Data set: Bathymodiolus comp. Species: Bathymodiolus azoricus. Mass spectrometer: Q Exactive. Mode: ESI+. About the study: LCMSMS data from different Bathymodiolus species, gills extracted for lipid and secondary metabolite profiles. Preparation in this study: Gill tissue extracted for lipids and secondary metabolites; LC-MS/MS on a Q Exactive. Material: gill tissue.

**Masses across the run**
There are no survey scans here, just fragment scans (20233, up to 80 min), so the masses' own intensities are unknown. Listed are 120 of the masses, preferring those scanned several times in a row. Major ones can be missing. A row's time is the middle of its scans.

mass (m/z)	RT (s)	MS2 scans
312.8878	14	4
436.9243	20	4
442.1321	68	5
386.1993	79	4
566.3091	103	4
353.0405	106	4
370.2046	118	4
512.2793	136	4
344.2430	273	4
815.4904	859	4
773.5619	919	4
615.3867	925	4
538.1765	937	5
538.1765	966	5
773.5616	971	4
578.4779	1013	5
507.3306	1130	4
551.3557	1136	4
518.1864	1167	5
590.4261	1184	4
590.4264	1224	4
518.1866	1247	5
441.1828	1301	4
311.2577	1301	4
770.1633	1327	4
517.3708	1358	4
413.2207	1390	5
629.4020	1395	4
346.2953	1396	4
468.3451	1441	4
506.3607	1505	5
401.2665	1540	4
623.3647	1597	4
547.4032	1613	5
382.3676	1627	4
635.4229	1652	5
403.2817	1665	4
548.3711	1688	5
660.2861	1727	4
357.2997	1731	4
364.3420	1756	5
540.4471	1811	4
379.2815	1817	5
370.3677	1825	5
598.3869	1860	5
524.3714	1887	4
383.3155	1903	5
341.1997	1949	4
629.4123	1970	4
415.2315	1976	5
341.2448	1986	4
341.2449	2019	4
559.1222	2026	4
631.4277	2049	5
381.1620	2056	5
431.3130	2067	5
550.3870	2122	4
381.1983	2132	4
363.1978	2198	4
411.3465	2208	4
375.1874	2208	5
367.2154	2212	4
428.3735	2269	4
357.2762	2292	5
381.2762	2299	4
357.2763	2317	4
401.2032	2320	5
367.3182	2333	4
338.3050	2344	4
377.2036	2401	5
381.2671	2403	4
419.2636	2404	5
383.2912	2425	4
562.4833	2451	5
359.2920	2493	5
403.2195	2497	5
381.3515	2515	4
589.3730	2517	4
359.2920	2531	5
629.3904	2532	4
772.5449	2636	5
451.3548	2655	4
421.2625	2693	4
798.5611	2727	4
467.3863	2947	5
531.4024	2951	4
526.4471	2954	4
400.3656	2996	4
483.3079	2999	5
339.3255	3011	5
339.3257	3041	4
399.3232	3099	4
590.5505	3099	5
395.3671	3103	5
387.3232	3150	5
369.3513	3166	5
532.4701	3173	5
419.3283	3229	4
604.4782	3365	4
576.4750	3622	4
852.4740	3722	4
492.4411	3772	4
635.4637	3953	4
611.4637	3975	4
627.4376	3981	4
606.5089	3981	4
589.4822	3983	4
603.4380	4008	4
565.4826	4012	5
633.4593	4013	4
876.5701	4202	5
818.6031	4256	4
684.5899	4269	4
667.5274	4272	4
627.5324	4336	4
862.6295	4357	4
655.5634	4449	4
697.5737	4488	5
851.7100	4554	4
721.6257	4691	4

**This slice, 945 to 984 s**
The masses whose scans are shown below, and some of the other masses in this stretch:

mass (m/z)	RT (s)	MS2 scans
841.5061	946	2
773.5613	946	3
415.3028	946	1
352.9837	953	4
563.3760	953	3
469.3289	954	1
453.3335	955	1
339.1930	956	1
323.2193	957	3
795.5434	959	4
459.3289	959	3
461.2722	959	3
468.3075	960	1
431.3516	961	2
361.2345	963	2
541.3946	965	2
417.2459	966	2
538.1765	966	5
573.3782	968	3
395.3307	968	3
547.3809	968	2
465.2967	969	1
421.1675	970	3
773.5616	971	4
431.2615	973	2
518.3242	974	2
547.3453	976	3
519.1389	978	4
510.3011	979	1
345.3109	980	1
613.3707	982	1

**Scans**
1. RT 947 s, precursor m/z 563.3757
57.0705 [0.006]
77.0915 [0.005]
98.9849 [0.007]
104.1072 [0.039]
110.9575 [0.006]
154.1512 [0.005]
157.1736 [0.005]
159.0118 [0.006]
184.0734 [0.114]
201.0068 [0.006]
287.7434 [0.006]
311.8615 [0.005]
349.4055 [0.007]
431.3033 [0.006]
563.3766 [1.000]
Small ions: 104.1072 C5H14NO+, 57.0705 C4H9+. No formula scored well. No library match.

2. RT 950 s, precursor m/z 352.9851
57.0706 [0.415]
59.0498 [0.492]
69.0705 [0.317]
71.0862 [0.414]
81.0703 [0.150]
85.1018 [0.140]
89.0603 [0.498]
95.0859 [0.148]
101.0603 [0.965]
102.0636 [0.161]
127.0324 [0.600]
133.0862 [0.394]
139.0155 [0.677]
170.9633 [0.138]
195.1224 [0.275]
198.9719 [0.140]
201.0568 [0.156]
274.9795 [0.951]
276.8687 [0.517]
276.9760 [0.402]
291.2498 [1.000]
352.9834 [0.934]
Small ions: 133.0862 C6H13O3+, 101.0603 C5H9O2+, 95.0859 C7H11+, 89.0603 C4H9O2+, 85.1018 C6H13+, 81.0703 C6H9+, 71.0862 C5H11+, 69.0705 C5H9+, 59.0498 C3H7O+, 57.0706 C4H9+. No formula scored well. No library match.

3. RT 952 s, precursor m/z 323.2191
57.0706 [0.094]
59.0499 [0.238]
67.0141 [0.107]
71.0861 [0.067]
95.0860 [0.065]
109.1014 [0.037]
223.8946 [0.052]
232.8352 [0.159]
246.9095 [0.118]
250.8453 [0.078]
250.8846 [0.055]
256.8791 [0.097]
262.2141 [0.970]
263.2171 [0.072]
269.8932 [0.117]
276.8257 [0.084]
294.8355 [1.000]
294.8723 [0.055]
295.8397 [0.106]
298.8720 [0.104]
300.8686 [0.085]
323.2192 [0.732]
Best ion formula, uncertain: C17H32NaO4+. The call may need more than this one scan.

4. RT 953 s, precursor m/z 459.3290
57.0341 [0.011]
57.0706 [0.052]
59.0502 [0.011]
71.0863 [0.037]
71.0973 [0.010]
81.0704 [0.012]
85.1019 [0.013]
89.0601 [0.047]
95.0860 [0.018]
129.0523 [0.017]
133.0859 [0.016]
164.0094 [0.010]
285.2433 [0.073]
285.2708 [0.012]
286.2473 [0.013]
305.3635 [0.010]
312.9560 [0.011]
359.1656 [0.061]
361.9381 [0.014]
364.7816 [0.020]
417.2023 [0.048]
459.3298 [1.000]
Ion C23H48NaO7+, likely [M+Na]+ of C23H48O7; structure open. Confidence 0.74.
Fragment ions: m/z 57.0341 C3H5O+ | m/z 57.0706 C4H9+ | m/z 59.0502 C3H7O+ | m/z 71.0863 C5H11+ | m/z 81.0704 C6H9+ | m/z 85.1019 C6H13+ | m/z 89.0601 C4H9O2+ | m/z 95.0860 C7H11+ | m/z 129.0523 C4H10NaO3+ | m/z 133.0859 C6H13O3+ | m/z 285.2433 C17H33O3+ | m/z 459.3298 precursor

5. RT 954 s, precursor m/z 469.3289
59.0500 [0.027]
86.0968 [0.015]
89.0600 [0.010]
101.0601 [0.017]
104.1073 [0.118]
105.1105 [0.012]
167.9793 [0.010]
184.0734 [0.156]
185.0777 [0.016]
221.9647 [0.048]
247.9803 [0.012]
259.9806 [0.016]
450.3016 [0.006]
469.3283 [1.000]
Small ions: 104.1073 C5H14NO+, 101.0601 C5H9O2+, 89.0600 C4H9O2+, 86.0968 C5H12N+. No formula scored well. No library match.

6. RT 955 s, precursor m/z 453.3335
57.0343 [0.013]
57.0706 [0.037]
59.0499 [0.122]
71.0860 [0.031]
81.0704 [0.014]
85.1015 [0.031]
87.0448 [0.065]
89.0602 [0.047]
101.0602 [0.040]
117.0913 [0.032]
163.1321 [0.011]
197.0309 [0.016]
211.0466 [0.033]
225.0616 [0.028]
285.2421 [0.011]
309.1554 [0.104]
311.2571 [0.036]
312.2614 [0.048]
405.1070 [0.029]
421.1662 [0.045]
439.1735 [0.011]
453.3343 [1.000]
Ion formula C28H46NaO3+; adduct and structure open. Another ion of the same compound would help confirm this. Confidence 0.97.
Fragment ions: m/z 57.0343 C3H5O+ | m/z 57.0706 C4H9+ | m/z 59.0499 C3H7O+ | m/z 71.0860 C5H11+ | m/z 81.0704 C6H9+ | m/z 85.1015 C6H13+ | m/z 87.0448 C4H7O2+ | m/z 101.0602 C5H9O2+ | m/z 117.0913 C6H13O2+ | m/z 311.2571 C17H36NaO3+ loss of C11H10 | m/z 453.3343 precursor

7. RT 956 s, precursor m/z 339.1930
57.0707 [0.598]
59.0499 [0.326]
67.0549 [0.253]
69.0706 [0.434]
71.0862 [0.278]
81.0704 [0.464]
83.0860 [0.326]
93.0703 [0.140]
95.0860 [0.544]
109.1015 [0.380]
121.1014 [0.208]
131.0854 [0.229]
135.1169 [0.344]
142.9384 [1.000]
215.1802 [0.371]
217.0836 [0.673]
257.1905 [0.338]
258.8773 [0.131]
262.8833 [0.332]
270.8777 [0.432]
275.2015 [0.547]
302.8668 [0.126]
Best ion formula, uncertain: C20H28NaO3+. Confidence 0.57.
Fragment ions: m/z 57.0707 C4H9+ | m/z 59.0499 C3H7O+ | m/z 67.0549 C5H7+ | m/z 69.0706 C5H9+ | m/z 71.0862 C5H11+ | m/z 81.0704 C6H9+ | m/z 83.0860 C6H11+ | m/z 93.0703 C7H9+ | m/z 95.0860 C7H11+ | m/z 109.1015 C8H13+ | m/z 121.1014 C9H13+ | m/z 131.0854 C10H11+ | m/z 135.1169 C10H15+ | m/z 215.1802 C16H23+ loss of C4H5NaO3 | m/z 217.0836 C11H14NaO3+ loss of C9H14 | m/z 257.1905 C18H25O+ loss of C2H3NaO2 | m/z 275.2015 C18H27O2+ loss of C2HNaO

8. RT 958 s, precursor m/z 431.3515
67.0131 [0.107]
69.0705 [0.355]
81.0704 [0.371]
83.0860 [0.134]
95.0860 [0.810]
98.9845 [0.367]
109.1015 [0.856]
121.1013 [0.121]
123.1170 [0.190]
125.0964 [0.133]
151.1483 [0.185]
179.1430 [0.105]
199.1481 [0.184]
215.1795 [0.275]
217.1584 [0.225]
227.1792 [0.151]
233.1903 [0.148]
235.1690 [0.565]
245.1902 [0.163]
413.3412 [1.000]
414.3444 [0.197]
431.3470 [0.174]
Ion formula C28H47O3+; adduct and structure open. Confidence 1.00.
Fragment ions: m/z 69.0705 C5H9+ | m/z 81.0704 C6H9+ | m/z 83.0860 C6H11+ | m/z 95.0860 C7H11+ | m/z 109.1015 C8H13+ | m/z 121.1013 C9H13+ | m/z 123.1170 C9H15+ | m/z 125.0964 C8H13O+ | m/z 151.1483 C11H19+ | m/z 179.1430 C12H19O+ | m/z 199.1481 C15H19+ | m/z 215.1795 C16H23+ | m/z 217.1584 C15H21O+ | m/z 227.1792 C17H23+ | m/z 233.1903 C16H25O+ loss of C12H22O2 | m/z 235.1690 C15H23O2+ loss of C13H24O | m/z 245.1902 C17H25O+ loss of C11H22O2 | m/z 413.3412 C28H45O2+ loss of H2O

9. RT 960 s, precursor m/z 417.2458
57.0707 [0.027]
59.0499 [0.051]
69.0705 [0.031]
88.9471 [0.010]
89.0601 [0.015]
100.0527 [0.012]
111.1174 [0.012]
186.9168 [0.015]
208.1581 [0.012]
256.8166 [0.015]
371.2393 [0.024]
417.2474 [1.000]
Small ions: 111.1174 C8H15+, 89.0601 C4H9O2+, 69.0705 C5H9+, 59.0499 C3H7O+. No formula scored well. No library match.

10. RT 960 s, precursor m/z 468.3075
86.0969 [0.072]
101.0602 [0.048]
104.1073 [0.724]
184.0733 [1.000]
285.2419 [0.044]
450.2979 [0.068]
lysophosphatidylcholine; LPC 14:0; C22H46NO7P; [M+H]+.
Fragment ions: m/z 86.0969 C5H12N+ | m/z 101.0602 C5H9O2+ | m/z 104.1073 C5H14NO+ | m/z 184.0733 C5H15NO4P+ | m/z 450.2979 C22H45NO6P+ loss of H2O

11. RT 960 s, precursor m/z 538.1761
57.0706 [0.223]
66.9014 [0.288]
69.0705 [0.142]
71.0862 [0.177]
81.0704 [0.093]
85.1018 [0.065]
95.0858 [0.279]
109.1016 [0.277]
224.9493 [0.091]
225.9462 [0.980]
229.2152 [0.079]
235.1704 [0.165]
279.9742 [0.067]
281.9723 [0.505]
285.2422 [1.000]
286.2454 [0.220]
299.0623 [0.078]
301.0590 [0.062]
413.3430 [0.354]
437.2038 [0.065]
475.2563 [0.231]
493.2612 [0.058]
Small ions: 109.1016 C8H13+, 95.0858 C7H11+, 85.1018 C6H13+, 81.0704 C6H9+, 71.0862 C5H11+, 69.0705 C5H9+, 57.0706 C4H9+. No formula scored well. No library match.

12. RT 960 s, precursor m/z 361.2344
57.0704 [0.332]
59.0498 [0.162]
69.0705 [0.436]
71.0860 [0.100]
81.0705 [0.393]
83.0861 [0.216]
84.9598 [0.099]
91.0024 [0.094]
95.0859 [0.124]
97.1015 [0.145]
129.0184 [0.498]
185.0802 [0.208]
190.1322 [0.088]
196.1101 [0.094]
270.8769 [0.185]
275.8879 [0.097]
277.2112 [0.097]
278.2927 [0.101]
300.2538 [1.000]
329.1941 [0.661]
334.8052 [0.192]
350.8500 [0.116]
Small ions: 97.1015 C7H13+, 95.0859 C7H11+, 83.0861 C6H11+, 81.0705 C6H9+, 71.0860 C5H11+, 69.0705 C5H9+, 59.0498 C3H7O+, 57.0704 C4H9+. No formula scored well. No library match.

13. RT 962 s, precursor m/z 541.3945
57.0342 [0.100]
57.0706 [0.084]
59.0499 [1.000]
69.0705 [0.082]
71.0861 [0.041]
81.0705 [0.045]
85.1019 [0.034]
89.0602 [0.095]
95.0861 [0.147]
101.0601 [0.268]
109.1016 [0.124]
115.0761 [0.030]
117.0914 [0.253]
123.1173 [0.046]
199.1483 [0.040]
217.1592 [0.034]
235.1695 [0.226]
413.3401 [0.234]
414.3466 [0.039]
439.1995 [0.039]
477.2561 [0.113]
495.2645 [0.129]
Tentatively PPG (9), CC(O)COC(C)COC(C)COC(C)COC(C)COC(C)COC(C)COC(C)COC(C)CO (C27H56O10, [M+H]+). Confidence 0.65. Class: Organooxygen compounds.
Fragment ions: m/z 57.0342 C3H5O+ | m/z 57.0706 C4H9+ | m/z 59.0499 C3H7O+ | m/z 69.0705 C5H9+ | m/z 71.0861 C5H11+ | m/z 81.0705 C6H9+ | m/z 89.0602 C4H9O2+ | m/z 95.0861 C7H11+ | m/z 101.0601 C5H9O2+ | m/z 109.1016 C8H13+ | m/z 117.0914 C6H13O2+ | m/z 123.1173 C9H15+ | m/z 235.1695 C15H23O2+
Chance of each structure for C27H56O10 [M+H]+: PPG (9), CC(O)COC(C)COC(C)COC(C)COC(C)COC(C)COC(C)COC(C)COC(C)CO (65%) | something else (35%)

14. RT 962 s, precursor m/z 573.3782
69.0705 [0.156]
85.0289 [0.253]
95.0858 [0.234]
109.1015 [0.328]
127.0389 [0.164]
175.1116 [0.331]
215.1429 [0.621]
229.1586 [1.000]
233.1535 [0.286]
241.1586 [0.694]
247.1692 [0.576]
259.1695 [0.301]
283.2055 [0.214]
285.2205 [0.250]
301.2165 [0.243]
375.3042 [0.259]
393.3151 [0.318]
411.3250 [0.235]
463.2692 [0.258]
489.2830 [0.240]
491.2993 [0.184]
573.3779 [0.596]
Ion C34H53O7+, likely [M+H]+ of C34H52O7; structure open. Confidence 0.82.
Fragment ions: m/z 69.0705 C5H9+ | m/z 85.0289 C4H5O2+ | m/z 95.0858 C7H11+ | m/z 109.1015 C8H13+ | m/z 127.0389 C6H7O3+ | m/z 175.1116 C12H15O+ | m/z 215.1429 C15H19O+ | m/z 229.1586 C16H21O+ | m/z 233.1535 C15H21O2+ | m/z 241.1586 C17H21O+ | m/z 247.1692 C16H23O2+ | m/z 259.1695 C17H23O2+ | m/z 283.2055 C20H27O+ | m/z 301.2165 C20H29O2+ | m/z 393.3151 C28H41O+ loss of C6H12O6 | m/z 463.2692 C26H39O7+ loss of C8H14 | m/z 573.3779 precursor

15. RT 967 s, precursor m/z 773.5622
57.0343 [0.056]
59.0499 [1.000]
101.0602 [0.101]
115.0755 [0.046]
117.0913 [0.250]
Likely CC(O)COC(C)COC(C)COC(C)COC(C)COC(C)COC(C)COC(C)COC(C)COC(C)COC(C)COC(C)COC(C)CO (C39H80O14, [M+H]+). Confidence 0.77. Class: Organooxygen compounds.
Fragment ions: m/z 57.0343 C3H5O+ | m/z 59.0499 C3H7O+ | m/z 101.0602 C5H9O2+ | m/z 115.0755 C6H11O2+ | m/z 117.0913 C6H13O2+
Chance of each structure for C39H80O14 [M+H]+: CC(O)COC(C)COC(C)COC(C)COC(C)COC(C)COC(C)COC(C)COC(C)COC(C)COC(C)COC(C)COC(C)CO (77%) | something else (23%)

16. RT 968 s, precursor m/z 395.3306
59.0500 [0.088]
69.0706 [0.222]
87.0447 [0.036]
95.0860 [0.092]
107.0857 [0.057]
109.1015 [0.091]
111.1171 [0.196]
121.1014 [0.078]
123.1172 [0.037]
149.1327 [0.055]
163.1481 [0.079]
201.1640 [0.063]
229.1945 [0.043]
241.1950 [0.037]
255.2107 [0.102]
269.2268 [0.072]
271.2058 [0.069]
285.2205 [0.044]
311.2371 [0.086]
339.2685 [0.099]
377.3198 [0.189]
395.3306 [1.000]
Best ion formula, uncertain: C28H43O+. Confidence 0.90.
Fragment ions: m/z 59.0500 C3H7O+ | m/z 69.0706 C5H9+ | m/z 95.0860 C7H11+ | m/z 107.0857 C8H11+ | m/z 109.1015 C8H13+ | m/z 111.1171 C8H15+ | m/z 121.1014 C9H13+ | m/z 123.1172 C9H15+ | m/z 149.1327 C11H17+ | m/z 163.1481 C12H19+ | m/z 201.1640 C15H21+ loss of C13H22O | m/z 241.1950 C18H25+ loss of C10H18O | m/z 255.2107 C19H27+ loss of C9H16O | m/z 269.2268 C20H29+ loss of C8H14O | m/z 271.2058 C19H27O+ loss of C9H16 | m/z 311.2371 C22H31O+ loss of C6H12 | m/z 339.2685 C24H35O+ loss of C4H8 | m/z 395.3306 precursor

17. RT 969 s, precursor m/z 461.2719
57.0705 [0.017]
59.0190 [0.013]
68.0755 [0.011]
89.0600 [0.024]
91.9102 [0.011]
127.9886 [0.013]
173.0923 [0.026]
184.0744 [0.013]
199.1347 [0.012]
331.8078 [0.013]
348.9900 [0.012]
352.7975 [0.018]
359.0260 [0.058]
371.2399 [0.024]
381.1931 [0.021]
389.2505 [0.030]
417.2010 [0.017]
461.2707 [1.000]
Likely siloxane background ion. A better scan would help confirm this. Confidence 0.93.

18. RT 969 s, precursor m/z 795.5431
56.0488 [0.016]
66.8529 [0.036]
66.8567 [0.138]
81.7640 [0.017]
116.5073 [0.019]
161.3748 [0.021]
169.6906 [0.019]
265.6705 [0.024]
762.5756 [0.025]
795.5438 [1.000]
Best ion formula, uncertain: C39H80NaO14+. Another ion of the same compound would help confirm this.

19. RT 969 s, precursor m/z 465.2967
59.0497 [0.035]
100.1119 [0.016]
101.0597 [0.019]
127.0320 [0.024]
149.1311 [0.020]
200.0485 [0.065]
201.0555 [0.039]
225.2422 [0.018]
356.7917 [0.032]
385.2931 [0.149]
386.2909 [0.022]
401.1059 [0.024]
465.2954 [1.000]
Small ions: 101.0597 C5H9O2+, 100.1119 C6H14N+, 59.0497 C3H7O+. No formula scored well. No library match.

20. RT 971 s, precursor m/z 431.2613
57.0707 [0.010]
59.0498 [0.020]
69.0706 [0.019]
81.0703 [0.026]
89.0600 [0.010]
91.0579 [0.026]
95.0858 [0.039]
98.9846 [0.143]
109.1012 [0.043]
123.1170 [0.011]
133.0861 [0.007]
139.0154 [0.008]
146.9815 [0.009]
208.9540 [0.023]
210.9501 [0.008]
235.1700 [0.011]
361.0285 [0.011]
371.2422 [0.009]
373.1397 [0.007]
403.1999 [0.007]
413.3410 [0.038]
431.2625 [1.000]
Best ion formula, uncertain: C20H40NaO8+. Another ion of the same compound would help confirm this. Confidence 0.87.
Fragment ions: m/z 57.0707 C4H9+ | m/z 59.0498 C3H7O+ | m/z 69.0706 C5H9+ | m/z 81.0703 C6H9+ | m/z 89.0600 C4H9O2+ | m/z 95.0858 C7H11+ | m/z 109.1012 C8H13+ | m/z 123.1170 C9H15+ | m/z 133.0861 C6H13O3+ | m/z 235.1700 C15H23O2+ | m/z 371.2422 C18H36NaO6+ loss of C2H4O2 | m/z 431.2625 precursor

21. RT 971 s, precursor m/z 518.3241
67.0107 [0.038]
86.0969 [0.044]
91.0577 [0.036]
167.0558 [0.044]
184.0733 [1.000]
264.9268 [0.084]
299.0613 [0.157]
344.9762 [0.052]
Probably LPC 18:3, C26H48NO7P, as [M+H]+. Confidence 0.81.
Fragment ions: m/z 86.0969 C5H12N+ | m/z 184.0733 C5H15NO4P+

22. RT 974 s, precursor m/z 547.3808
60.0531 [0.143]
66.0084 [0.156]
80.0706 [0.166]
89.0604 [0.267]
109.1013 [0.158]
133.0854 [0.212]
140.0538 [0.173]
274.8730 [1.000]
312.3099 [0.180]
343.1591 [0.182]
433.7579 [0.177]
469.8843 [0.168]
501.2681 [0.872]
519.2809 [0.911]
Small ions: 109.1013 C8H13+, 89.0604 C4H9O2+. No formula scored well. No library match.

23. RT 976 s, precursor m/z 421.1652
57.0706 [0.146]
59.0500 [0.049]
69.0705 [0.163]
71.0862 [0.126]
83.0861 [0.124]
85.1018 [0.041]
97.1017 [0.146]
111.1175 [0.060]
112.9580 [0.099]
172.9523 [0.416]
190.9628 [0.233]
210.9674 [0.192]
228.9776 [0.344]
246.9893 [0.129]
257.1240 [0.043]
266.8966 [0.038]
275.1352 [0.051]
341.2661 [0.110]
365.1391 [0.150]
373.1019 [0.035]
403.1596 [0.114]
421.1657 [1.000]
Small ions: 111.1175 C8H15+, 97.1017 C7H13+, 85.1018 C6H13+, 83.0861 C6H11+, 71.0862 C5H11+, 69.0705 C5H9+, 57.0706 C4H9+. Formula candidates: C20H30NaO6S+ 0.08. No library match.

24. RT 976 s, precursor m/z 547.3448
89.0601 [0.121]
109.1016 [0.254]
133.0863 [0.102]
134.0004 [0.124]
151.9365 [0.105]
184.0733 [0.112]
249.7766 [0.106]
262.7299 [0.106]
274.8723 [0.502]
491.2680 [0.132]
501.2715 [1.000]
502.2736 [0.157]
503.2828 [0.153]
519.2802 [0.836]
Best ion formula, uncertain: C26H52NaO10+. Another ion of the same compound would help confirm this.

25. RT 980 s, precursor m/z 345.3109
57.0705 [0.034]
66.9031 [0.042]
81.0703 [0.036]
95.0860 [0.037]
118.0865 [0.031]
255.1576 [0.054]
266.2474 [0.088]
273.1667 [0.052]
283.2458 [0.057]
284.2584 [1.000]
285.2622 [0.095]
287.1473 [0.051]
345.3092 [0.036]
Formula candidates: C19H41N2O3+ 0.35. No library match.

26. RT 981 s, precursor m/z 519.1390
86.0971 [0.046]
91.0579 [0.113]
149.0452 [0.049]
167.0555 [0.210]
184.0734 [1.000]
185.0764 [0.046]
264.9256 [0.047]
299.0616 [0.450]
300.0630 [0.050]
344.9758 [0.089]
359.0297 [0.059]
Likely metal adduct ion. Confidence 0.97.

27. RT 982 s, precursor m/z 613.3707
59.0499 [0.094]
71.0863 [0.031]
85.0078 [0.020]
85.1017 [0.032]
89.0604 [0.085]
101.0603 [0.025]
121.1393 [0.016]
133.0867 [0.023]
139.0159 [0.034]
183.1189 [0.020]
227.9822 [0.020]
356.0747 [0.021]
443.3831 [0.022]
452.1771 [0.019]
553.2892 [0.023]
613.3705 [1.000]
Best ion formula, uncertain: C34H54NaO8+. Confidence 0.83.
Fragment ions: m/z 59.0499 C3H7O+ | m/z 71.0863 C5H11+ | m/z 85.1017 C6H13+ | m/z 101.0603 C5H9O2+ | m/z 613.3705 precursor

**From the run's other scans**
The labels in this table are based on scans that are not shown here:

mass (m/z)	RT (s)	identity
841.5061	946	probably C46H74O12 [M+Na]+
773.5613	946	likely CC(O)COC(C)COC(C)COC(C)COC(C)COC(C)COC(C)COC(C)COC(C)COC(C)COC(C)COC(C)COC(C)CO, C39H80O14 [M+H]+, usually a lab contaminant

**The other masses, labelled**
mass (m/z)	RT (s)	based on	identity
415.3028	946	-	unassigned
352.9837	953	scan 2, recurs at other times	unassigned (perhaps background, or a peak's tail)
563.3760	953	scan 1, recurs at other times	unassigned (perhaps background, or a peak's tail)
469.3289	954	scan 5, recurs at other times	unassigned (perhaps background, or a peak's tail)
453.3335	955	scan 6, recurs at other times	probably C28H46NaO3+ (perhaps background, or a peak's tail)
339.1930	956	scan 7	tentatively C20H28NaO3+
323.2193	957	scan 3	tentatively C17H32NaO4+
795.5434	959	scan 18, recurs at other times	tentatively C39H80NaO14+ (perhaps background, or a peak's tail)
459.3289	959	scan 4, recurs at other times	probably C23H48O7 [M+Na]+ (perhaps background, or a peak's tail)
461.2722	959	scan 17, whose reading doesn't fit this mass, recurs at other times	unassigned (perhaps background, or a peak's tail)
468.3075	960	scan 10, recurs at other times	LPC 14:0, C22H46NO7P [M+H]+ (perhaps background, or a peak's tail)
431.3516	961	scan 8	C28H47O3+
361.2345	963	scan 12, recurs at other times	unassigned (perhaps background, or a peak's tail)
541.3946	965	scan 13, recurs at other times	tentatively PPG (9), C27H56O10 [M+H]+, usually a lab contaminant (perhaps background, or a peak's tail)
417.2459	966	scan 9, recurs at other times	unassigned (perhaps background, or a peak's tail)
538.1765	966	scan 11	unassigned
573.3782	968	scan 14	probably C34H52O7 [M+H]+
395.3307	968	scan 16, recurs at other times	tentatively C28H43O+ (perhaps background, or a peak's tail)
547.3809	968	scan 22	unassigned
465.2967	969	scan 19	unassigned
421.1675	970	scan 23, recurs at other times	unassigned (perhaps background, or a peak's tail)
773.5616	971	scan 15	likely CC(O)COC(C)COC(C)COC(C)COC(C)COC(C)COC(C)COC(C)COC(C)COC(C)COC(C)COC(C)COC(C)CO, C39H80O14 [M+H]+, usually a lab contaminant
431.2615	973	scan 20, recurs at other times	tentatively C20H40NaO8+ (perhaps background, or a peak's tail)
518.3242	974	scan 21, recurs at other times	likely LPC 18:3, C26H48NO7P [M+H]+ (perhaps background, or a peak's tail)
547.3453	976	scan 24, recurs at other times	tentatively C26H52NaO10+ (perhaps background, or a peak's tail)
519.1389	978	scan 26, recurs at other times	probably a metal adduct ion (perhaps background, or a peak's tail)
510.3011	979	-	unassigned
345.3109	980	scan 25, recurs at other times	unassigned (perhaps background, or a peak's tail)
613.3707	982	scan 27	tentatively C34H54NaO8+